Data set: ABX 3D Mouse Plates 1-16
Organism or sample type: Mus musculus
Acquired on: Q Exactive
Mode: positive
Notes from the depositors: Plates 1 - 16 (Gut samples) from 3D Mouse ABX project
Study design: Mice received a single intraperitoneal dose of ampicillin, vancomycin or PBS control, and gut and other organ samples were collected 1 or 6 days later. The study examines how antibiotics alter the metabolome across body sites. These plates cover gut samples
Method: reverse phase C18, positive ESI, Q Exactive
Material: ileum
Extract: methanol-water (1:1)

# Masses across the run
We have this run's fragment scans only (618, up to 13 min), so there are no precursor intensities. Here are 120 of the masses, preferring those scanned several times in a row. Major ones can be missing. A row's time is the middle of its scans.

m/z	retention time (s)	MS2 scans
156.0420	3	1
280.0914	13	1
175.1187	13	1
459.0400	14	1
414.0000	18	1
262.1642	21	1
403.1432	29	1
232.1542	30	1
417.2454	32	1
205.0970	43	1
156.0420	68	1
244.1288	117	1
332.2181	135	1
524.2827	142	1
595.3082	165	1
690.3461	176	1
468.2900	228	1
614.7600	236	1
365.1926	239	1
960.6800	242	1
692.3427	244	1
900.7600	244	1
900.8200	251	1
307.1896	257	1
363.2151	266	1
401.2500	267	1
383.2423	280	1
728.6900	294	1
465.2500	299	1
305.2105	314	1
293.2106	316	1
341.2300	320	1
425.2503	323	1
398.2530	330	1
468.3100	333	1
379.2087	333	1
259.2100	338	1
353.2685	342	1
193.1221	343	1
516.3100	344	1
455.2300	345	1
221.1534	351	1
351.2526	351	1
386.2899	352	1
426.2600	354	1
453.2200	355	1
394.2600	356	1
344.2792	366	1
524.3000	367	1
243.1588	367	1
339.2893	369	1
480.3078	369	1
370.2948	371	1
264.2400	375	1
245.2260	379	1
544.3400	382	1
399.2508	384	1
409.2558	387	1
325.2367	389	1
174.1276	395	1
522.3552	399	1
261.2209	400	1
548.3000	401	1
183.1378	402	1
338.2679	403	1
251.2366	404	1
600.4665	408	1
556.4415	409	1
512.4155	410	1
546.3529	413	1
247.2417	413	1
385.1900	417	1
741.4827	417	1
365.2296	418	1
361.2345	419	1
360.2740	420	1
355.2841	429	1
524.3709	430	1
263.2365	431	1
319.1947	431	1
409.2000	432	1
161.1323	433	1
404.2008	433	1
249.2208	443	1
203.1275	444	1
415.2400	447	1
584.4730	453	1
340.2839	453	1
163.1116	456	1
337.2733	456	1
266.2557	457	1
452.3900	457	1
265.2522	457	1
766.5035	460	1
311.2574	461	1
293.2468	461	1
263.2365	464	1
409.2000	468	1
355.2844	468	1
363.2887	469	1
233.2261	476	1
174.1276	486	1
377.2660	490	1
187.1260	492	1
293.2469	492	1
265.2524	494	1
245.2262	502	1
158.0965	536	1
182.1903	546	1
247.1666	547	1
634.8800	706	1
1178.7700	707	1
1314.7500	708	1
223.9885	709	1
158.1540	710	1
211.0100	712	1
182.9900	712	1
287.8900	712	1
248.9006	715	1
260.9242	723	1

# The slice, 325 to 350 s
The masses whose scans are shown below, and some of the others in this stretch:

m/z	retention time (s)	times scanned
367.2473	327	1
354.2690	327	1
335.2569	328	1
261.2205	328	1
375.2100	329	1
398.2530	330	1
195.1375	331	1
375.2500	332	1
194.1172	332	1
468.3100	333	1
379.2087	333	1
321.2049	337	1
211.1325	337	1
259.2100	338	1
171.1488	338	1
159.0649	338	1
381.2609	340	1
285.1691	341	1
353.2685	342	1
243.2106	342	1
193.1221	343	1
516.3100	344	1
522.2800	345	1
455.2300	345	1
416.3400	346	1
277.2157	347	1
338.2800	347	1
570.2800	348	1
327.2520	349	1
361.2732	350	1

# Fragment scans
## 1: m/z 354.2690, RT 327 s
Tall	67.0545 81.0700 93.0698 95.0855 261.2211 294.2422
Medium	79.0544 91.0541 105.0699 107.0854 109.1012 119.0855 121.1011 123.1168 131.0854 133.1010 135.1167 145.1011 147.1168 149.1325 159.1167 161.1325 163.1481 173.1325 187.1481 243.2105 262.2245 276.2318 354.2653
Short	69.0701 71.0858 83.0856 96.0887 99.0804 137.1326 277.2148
By mass alone: 163.1481 C12H19+, 161.1325 C12H17+, 149.1325 C11H17+, 147.1168 C11H15+, 145.1011 C11H13+, 137.1326 C10H17+, 135.1167 C10H15+, 133.1010 C10H13+, 131.0854 C10H11+, 123.1168 C9H15+, 121.1011 C9H13+, 119.0855 C9H11+, 109.1012 C8H13+, 107.0854 C8H11+, 105.0699 C8H9+, 99.0804 C6H11O+, 95.0855 C7H11+, 93.0698 C7H9+, 91.0541 C7H7+, 83.0856 C6H11+, 81.0700 C6H9+, 79.0544 C6H7+, 71.0858 C5H11+, 69.0701 C5H9+, 67.0545 C5H7+.

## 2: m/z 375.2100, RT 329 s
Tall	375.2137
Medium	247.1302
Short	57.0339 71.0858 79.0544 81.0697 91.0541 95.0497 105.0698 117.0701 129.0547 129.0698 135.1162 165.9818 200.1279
By mass alone: 135.1162 C10H15+, 129.0698 C10H9+, 129.0547 C6H9O3+, 117.0701 C9H9+, 105.0698 C8H9+, 95.0497 C6H7O+, 91.0541 C7H7+, 81.0697 C6H9+, 79.0544 C6H7+, 71.0858 C5H11+, 57.0339 C3H5O+.

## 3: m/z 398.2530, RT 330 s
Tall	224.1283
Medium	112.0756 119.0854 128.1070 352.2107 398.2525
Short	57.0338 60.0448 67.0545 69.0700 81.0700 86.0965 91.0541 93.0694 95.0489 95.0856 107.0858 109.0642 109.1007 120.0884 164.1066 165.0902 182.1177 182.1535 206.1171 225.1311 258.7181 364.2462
Candidate ion formulas, none certain: C21H36NO6+ 0.84. Under C21H36NO6+: fragment formulas: 352.2107 C19H30NO5+, 224.1283 C12H18NO3+, 206.1171 C12H16NO2+, 182.1535 C11H20NO+, 182.1177 C10H16NO2+, 164.1066 C10H14NO+, 119.0854 C9H11+, 109.1007 C8H13+, 107.0858 C8H11+, 95.0856 C7H11+, 95.0489 C6H7O+, 93.0694 C7H9+, 81.0700 C6H9+, 69.0700 C5H9+. Losses from the precursor: C2H6O to 352.2107.

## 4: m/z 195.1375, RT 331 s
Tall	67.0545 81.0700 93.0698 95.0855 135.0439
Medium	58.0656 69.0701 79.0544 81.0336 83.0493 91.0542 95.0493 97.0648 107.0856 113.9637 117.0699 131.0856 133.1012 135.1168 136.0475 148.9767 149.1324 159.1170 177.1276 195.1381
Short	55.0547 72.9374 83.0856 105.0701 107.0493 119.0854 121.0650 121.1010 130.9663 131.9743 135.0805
The ion is C12H19O2+. Estimated probability 1.00.
Peak formulas, by exact mass: 55.0547 C4H7+ (C8H12O2 lost) | 67.0545 C5H7+ (C7H12O2 lost) | 69.0701 C5H9+ (C7H10O2 lost) | 79.0544 C6H7+ (C6H12O2 lost) | 81.0336 C5H5O+ (C7H14O lost) | 81.0700 C6H9+ (C6H10O2 lost) | 83.0493 C5H7O+ (C7H12O lost) | 83.0856 C6H11+ (C6H8O2 lost) | 91.0542 C7H7+ (C5H12O2 lost) | 93.0698 C7H9+ (C5H10O2 lost) | 95.0493 C6H7O+ (C6H12O lost) | 95.0855 C7H11+ (C5H8O2 lost) | 97.0648 C6H9O+ (C6H10O lost) | 105.0701 C8H9+ (C4H10O2 lost) | 107.0493 C7H7O+ (C5H12O lost) | 107.0856 C8H11+ (C4H8O2 lost) | 117.0699 C9H9+ | 119.0854 C9H11+ (C3H8O2 lost) | 121.0650 C8H9O+ (C4H10O lost) | 121.1010 C9H13+ (C3H6O2 lost) | 131.0856 C10H11+ | 133.1012 C10H13+ (C2H6O2 lost) | 135.0805 C9H11O+ (C3H8O lost) | 135.1168 C10H15+ (C2H4O2 lost) | 149.1324 C11H17+ (CH2O2 lost) | 159.1170 C12H15+ (2 H2O lost) | 177.1276 C12H17O+ (H2O lost) | 195.1381 C12H19O2+ precursor

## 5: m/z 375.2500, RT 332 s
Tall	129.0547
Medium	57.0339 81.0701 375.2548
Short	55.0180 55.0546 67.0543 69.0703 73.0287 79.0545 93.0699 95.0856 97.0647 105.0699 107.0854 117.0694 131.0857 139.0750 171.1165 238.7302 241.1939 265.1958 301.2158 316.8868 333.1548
Ion formula probably C21H36NaO4+. This ion alone may not settle the call. Estimated probability 0.78.
Peak formulas, by exact mass: 55.0180 C3H3O+ | 55.0546 C4H7+ | 57.0339 C3H5O+ | 67.0543 C5H7+ | 69.0703 C5H9+ | 73.0287 C3H5O2+ | 79.0545 C6H7+ | 81.0701 C6H9+ | 93.0699 C7H9+ | 95.0856 C7H11+ | 97.0647 C6H9O+ | 105.0699 C8H9+ | 107.0854 C8H11+ | 117.0694 C9H9+ | 129.0547 C6H9O3+ | 131.0857 C10H11+ | 139.0750 C8H11O2+ | 171.1165 C13H15+ | 265.1958 C20H25+ | 301.2158 C20H29O2+ | 375.2548 C21H36NaO4+ precursor

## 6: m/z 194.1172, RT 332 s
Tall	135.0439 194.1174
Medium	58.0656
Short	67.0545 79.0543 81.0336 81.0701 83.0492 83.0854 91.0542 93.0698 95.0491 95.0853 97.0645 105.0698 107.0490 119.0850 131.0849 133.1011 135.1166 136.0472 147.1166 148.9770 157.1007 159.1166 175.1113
The ion is C11H16NO2+. Estimated probability 1.00.
Peak formulas, by exact mass: 58.0656 C3H8N+ (C8H8O2 lost) | 67.0545 C5H7+ (C6H9NO2 lost) | 79.0543 C6H7+ (C5H9NO2 lost) | 81.0336 C5H5O+ (C6H11NO lost) | 81.0701 C6H9+ (C5H7NO2 lost) | 91.0542 C7H7+ (C4H9NO2 lost) | 93.0698 C7H9+ (C4H7NO2 lost) | 95.0491 C6H7O+ (C5H9NO lost) | 95.0853 C7H11+ (C4H5NO2 lost) | 105.0698 C8H9+ (C3H7NO2 lost) | 107.0490 C7H7O+ (C4H9NO lost) | 119.0850 C9H11+ (C2H5NO2 lost) | 131.0849 C10H11+ (CH5NO2 lost) | 133.1011 C10H13+ (CH3NO2 lost) | 135.0439 C8H7O2+ (C3H9N lost) | 135.1166 C10H15+ (CHNO2 lost) | 194.1174 C11H16NO2+ precursor

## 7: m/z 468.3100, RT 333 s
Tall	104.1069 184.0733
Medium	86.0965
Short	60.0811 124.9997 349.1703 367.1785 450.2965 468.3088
LPC 14:0, C22H47NO7P, [M]+ (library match). Branching and the place of the chain on the backbone are not determined.
Peak formulas, by exact mass: 60.0811 C3H10N+ | 86.0965 C5H12N+ | 104.1069 C5H14NO+ | 124.9997 C2H6O4P+ | 184.0733 C5H15NO4P+ | 450.2965 C22H45NO6P+ (H2O lost) | 468.3088 C22H47NO7P+ precursor

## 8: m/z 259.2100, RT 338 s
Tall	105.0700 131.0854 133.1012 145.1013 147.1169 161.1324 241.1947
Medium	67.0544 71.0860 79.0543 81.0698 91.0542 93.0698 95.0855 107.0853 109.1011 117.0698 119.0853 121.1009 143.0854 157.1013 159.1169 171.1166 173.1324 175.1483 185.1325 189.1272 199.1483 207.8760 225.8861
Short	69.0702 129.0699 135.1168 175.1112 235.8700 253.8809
By mass alone: 71.0860 C5H11+, 69.0702 C5H9+.

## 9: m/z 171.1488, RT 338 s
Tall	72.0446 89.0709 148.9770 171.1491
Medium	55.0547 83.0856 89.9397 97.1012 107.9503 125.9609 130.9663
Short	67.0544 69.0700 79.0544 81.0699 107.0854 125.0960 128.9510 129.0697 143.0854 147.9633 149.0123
Ion formula probably C9H19N2O+. Estimated probability 0.86.
Peak formulas, by exact mass: 55.0547 C4H7+ (C5H12N2O lost) | 67.0544 C5H7+ (C4H12N2O lost) | 69.0700 C5H9+ (C4H10N2O lost) | 72.0446 C3H6NO+ (C6H13N lost) | 79.0544 C6H7+ | 81.0699 C6H9+ (C3H10N2O lost) | 83.0856 C6H11+ (C3H8N2O lost) | 89.0709 C3H9N2O+ (C6H10 lost) | 97.1012 C7H13+ (C2H6N2O lost) | 107.0854 C8H11+ | 125.0960 C8H13O+ (CH6N2 lost) | 171.1491 C9H19N2O+ precursor

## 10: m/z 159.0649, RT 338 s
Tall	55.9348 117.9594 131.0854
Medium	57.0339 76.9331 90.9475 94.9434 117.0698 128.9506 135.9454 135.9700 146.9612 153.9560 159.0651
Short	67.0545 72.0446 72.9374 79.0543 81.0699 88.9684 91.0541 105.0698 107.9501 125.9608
C7H11O4+; most likely C7H10O4 as [M+H]+. No structure assigned. Much of the strong signal is not assigned to this ion.

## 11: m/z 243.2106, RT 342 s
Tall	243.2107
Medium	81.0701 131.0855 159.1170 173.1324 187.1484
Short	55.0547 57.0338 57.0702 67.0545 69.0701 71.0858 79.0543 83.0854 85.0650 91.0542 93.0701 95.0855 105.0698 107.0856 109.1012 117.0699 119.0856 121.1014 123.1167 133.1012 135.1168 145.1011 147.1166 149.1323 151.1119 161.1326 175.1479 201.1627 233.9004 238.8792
The ion is C18H27+. Estimated probability 1.00.
Peak formulas, by exact mass: 55.0547 C4H7+ (C14H20 lost) | 57.0702 C4H9+ (C14H18 lost) | 67.0545 C5H7+ (C13H20 lost) | 69.0701 C5H9+ (C13H18 lost) | 71.0858 C5H11+ (C13H16 lost) | 79.0543 C6H7+ (C12H20 lost) | 81.0701 C6H9+ (C12H18 lost) | 83.0854 C6H11+ (C12H16 lost) | 91.0542 C7H7+ (C11H20 lost) | 93.0701 C7H9+ (C11H18 lost) | 95.0855 C7H11+ (C11H16 lost) | 105.0698 C8H9+ (C10H18 lost) | 107.0856 C8H11+ (C10H16 lost) | 109.1012 C8H13+ (C10H14 lost) | 117.0699 C9H9+ (C9H18 lost) | 119.0856 C9H11+ (C9H16 lost) | 121.1014 C9H13+ (C9H14 lost) | 123.1167 C9H15+ (C9H12 lost) | 131.0855 C10H11+ (C8H16 lost) | 133.1012 C10H13+ (C8H14 lost) | 135.1168 C10H15+ (C8H12 lost) | 145.1011 C11H13+ (C7H14 lost) | 147.1166 C11H15+ (C7H12 lost) | 149.1323 C11H17+ (C7H10 lost) | 159.1170 C12H15+ (C6H12 lost) | 161.1326 C12H17+ (C6H10 lost) | 173.1324 C13H17+ (C5H10 lost) | 175.1479 C13H19+ (C5H8 lost) | 187.1484 C14H19+ (C4H8 lost) | 243.2107 C18H27+ precursor

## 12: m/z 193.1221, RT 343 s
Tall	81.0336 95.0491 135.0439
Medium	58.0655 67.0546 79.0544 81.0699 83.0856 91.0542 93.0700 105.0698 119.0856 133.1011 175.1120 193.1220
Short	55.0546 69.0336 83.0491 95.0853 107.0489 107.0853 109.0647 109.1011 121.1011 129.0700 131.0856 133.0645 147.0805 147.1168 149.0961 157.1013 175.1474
The ion is C12H17O2+. Estimated probability 0.98.
Peak formulas, by exact mass: 55.0546 C4H7+ (C8H10O2 lost) | 67.0546 C5H7+ (C7H10O2 lost) | 79.0544 C6H7+ (C6H10O2 lost) | 81.0336 C5H5O+ (C7H12O lost) | 81.0699 C6H9+ (C6H8O2 lost) | 83.0856 C6H11+ (C6H6O2 lost) | 91.0542 C7H7+ (C5H10O2 lost) | 93.0700 C7H9+ (C5H8O2 lost) | 95.0491 C6H7O+ (C6H10O lost) | 95.0853 C7H11+ (C5H6O2 lost) | 105.0698 C8H9+ (C4H8O2 lost) | 107.0489 C7H7O+ (C5H10O lost) | 107.0853 C8H11+ (C4H6O2 lost) | 119.0856 C9H11+ (C3H6O2 lost) | 121.1011 C9H13+ (C3H4O2 lost) | 129.0700 C10H9+ | 131.0856 C10H11+ (C2H6O2 lost) | 133.0645 C9H9O+ (C3H8O lost) | 133.1011 C10H13+ (C2H4O2 lost) | 135.0439 C8H7O2+ (C4H10 lost) | 147.0805 C10H11O+ (C2H6O lost) | 147.1168 C11H15+ (CH2O2 lost) | 149.0961 C10H13O+ (C2H4O lost) | 157.1013 C12H13+ (2 H2O lost) | 175.1120 C12H15O+ (H2O lost) | 193.1220 C12H17O2+ precursor

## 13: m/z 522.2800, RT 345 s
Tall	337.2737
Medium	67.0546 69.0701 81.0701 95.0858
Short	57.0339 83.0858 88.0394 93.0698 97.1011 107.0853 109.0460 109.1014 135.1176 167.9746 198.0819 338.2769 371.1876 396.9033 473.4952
The ion is C24H45NO9P+. Estimated probability 0.96. Likely class: Glycerophospholipids.
Peak formulas, by exact mass: 57.0339 C3H5O+ | 67.0546 C5H7+ | 69.0701 C5H9+ | 81.0701 C6H9+ | 83.0858 C6H11+ | 88.0394 C3H6NO2+ | 93.0698 C7H9+ | 95.0858 C7H11+ | 97.1011 C7H13+ | 107.0853 C8H11+ | 109.1014 C8H13+ | 135.1176 C10H15+ | 337.2737 C21H37O3+ (C3H8NO6P lost)

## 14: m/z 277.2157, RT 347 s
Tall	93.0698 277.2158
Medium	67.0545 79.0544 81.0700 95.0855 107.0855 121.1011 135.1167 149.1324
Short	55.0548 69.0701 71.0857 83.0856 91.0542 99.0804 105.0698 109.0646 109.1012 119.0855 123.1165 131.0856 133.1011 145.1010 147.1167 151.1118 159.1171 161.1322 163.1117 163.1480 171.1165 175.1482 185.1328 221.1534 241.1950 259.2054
The ion is C18H29O2+. Estimated probability 1.00.
Peak formulas, by exact mass: 55.0548 C4H7+ | 67.0545 C5H7+ | 69.0701 C5H9+ | 71.0857 C5H11+ | 79.0544 C6H7+ (C12H22O2 lost) | 81.0700 C6H9+ (C12H20O2 lost) | 83.0856 C6H11+ (C12H18O2 lost) | 91.0542 C7H7+ (C11H22O2 lost) | 93.0698 C7H9+ (C11H20O2 lost) | 95.0855 C7H11+ (C11H18O2 lost) | 99.0804 C6H11O+ (C12H18O lost) | 105.0698 C8H9+ (C10H20O2 lost) | 107.0855 C8H11+ (C10H18O2 lost) | 109.0646 C7H9O+ (C11H20O lost) | 109.1012 C8H13+ (C10H16O2 lost) | 119.0855 C9H11+ (C9H18O2 lost) | 121.1011 C9H13+ (C9H16O2 lost) | 123.1165 C9H15+ (C9H14O2 lost) | 131.0856 C10H11+ (C8H18O2 lost) | 133.1011 C10H13+ (C8H16O2 lost) | 135.1167 C10H15+ (C8H14O2 lost) | 145.1010 C11H13+ (C7H16O2 lost) | 147.1167 C11H15+ (C7H14O2 lost) | 149.1324 C11H17+ (C7H12O2 lost) | 151.1118 C10H15O+ (C8H14O lost) | 159.1171 C12H15+ (C6H14O2 lost) | 161.1322 C12H17+ (C6H12O2 lost) | 163.1117 C11H15O+ (C7H14O lost) | 163.1480 C12H19+ (C6H10O2 lost) | 175.1482 C13H19+ (C5H10O2 lost) | 221.1534 C14H21O2+ (C4H8 lost) | 241.1950 C18H25+ (2 H2O lost) | 259.2054 C18H27O+ (H2O lost) | 277.2158 C18H29O2+ precursor

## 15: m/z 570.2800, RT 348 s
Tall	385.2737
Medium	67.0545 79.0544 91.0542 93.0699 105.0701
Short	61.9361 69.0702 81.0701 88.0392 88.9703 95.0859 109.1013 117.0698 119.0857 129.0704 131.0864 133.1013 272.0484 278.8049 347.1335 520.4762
The ion is C28H45NO9P+. Estimated probability 1.00.
Peak formulas, by exact mass: 67.0545 C5H7+ | 69.0702 C5H9+ | 79.0544 C6H7+ | 81.0701 C6H9+ | 88.0392 C3H6NO2+ | 91.0542 C7H7+ | 93.0699 C7H9+ | 95.0859 C7H11+ | 105.0701 C8H9+ | 109.1013 C8H13+ | 117.0698 C9H9+ | 119.0857 C9H11+ | 129.0704 C10H9+ | 131.0864 C10H11+ | 133.1013 C10H13+ | 385.2737 C25H37O3+ (C3H8NO6P lost)

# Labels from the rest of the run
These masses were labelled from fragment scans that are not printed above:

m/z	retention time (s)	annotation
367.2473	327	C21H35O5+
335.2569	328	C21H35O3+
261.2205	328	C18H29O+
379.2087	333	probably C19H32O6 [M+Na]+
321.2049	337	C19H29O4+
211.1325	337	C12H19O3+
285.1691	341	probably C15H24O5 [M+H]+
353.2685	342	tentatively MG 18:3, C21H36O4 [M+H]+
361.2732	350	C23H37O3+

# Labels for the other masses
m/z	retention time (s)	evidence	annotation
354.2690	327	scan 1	unknown
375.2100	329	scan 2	unknown
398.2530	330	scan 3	unknown
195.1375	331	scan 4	C12H19O2+
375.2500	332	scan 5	tentatively C21H36NaO4+
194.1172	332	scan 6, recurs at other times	C11H16NO2+ (perhaps background, or a peak's tail)
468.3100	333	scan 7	putatively LPC 14:0, C22H47NO7P [M]+
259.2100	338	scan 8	unknown
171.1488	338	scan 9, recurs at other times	tentatively C9H19N2O+ (perhaps background, or a peak's tail)
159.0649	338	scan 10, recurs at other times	probably C7H10O4 [M+H]+ (the spectrum may be mixed) (perhaps background, or a peak's tail)
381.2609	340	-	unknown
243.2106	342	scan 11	C18H27+
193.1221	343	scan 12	C12H17O2+
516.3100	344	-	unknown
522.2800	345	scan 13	C24H45NO9P+
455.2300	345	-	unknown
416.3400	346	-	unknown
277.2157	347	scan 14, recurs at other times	C18H29O2+ (perhaps background, or a peak's tail)
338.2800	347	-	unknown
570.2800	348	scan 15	C28H45NO9P+
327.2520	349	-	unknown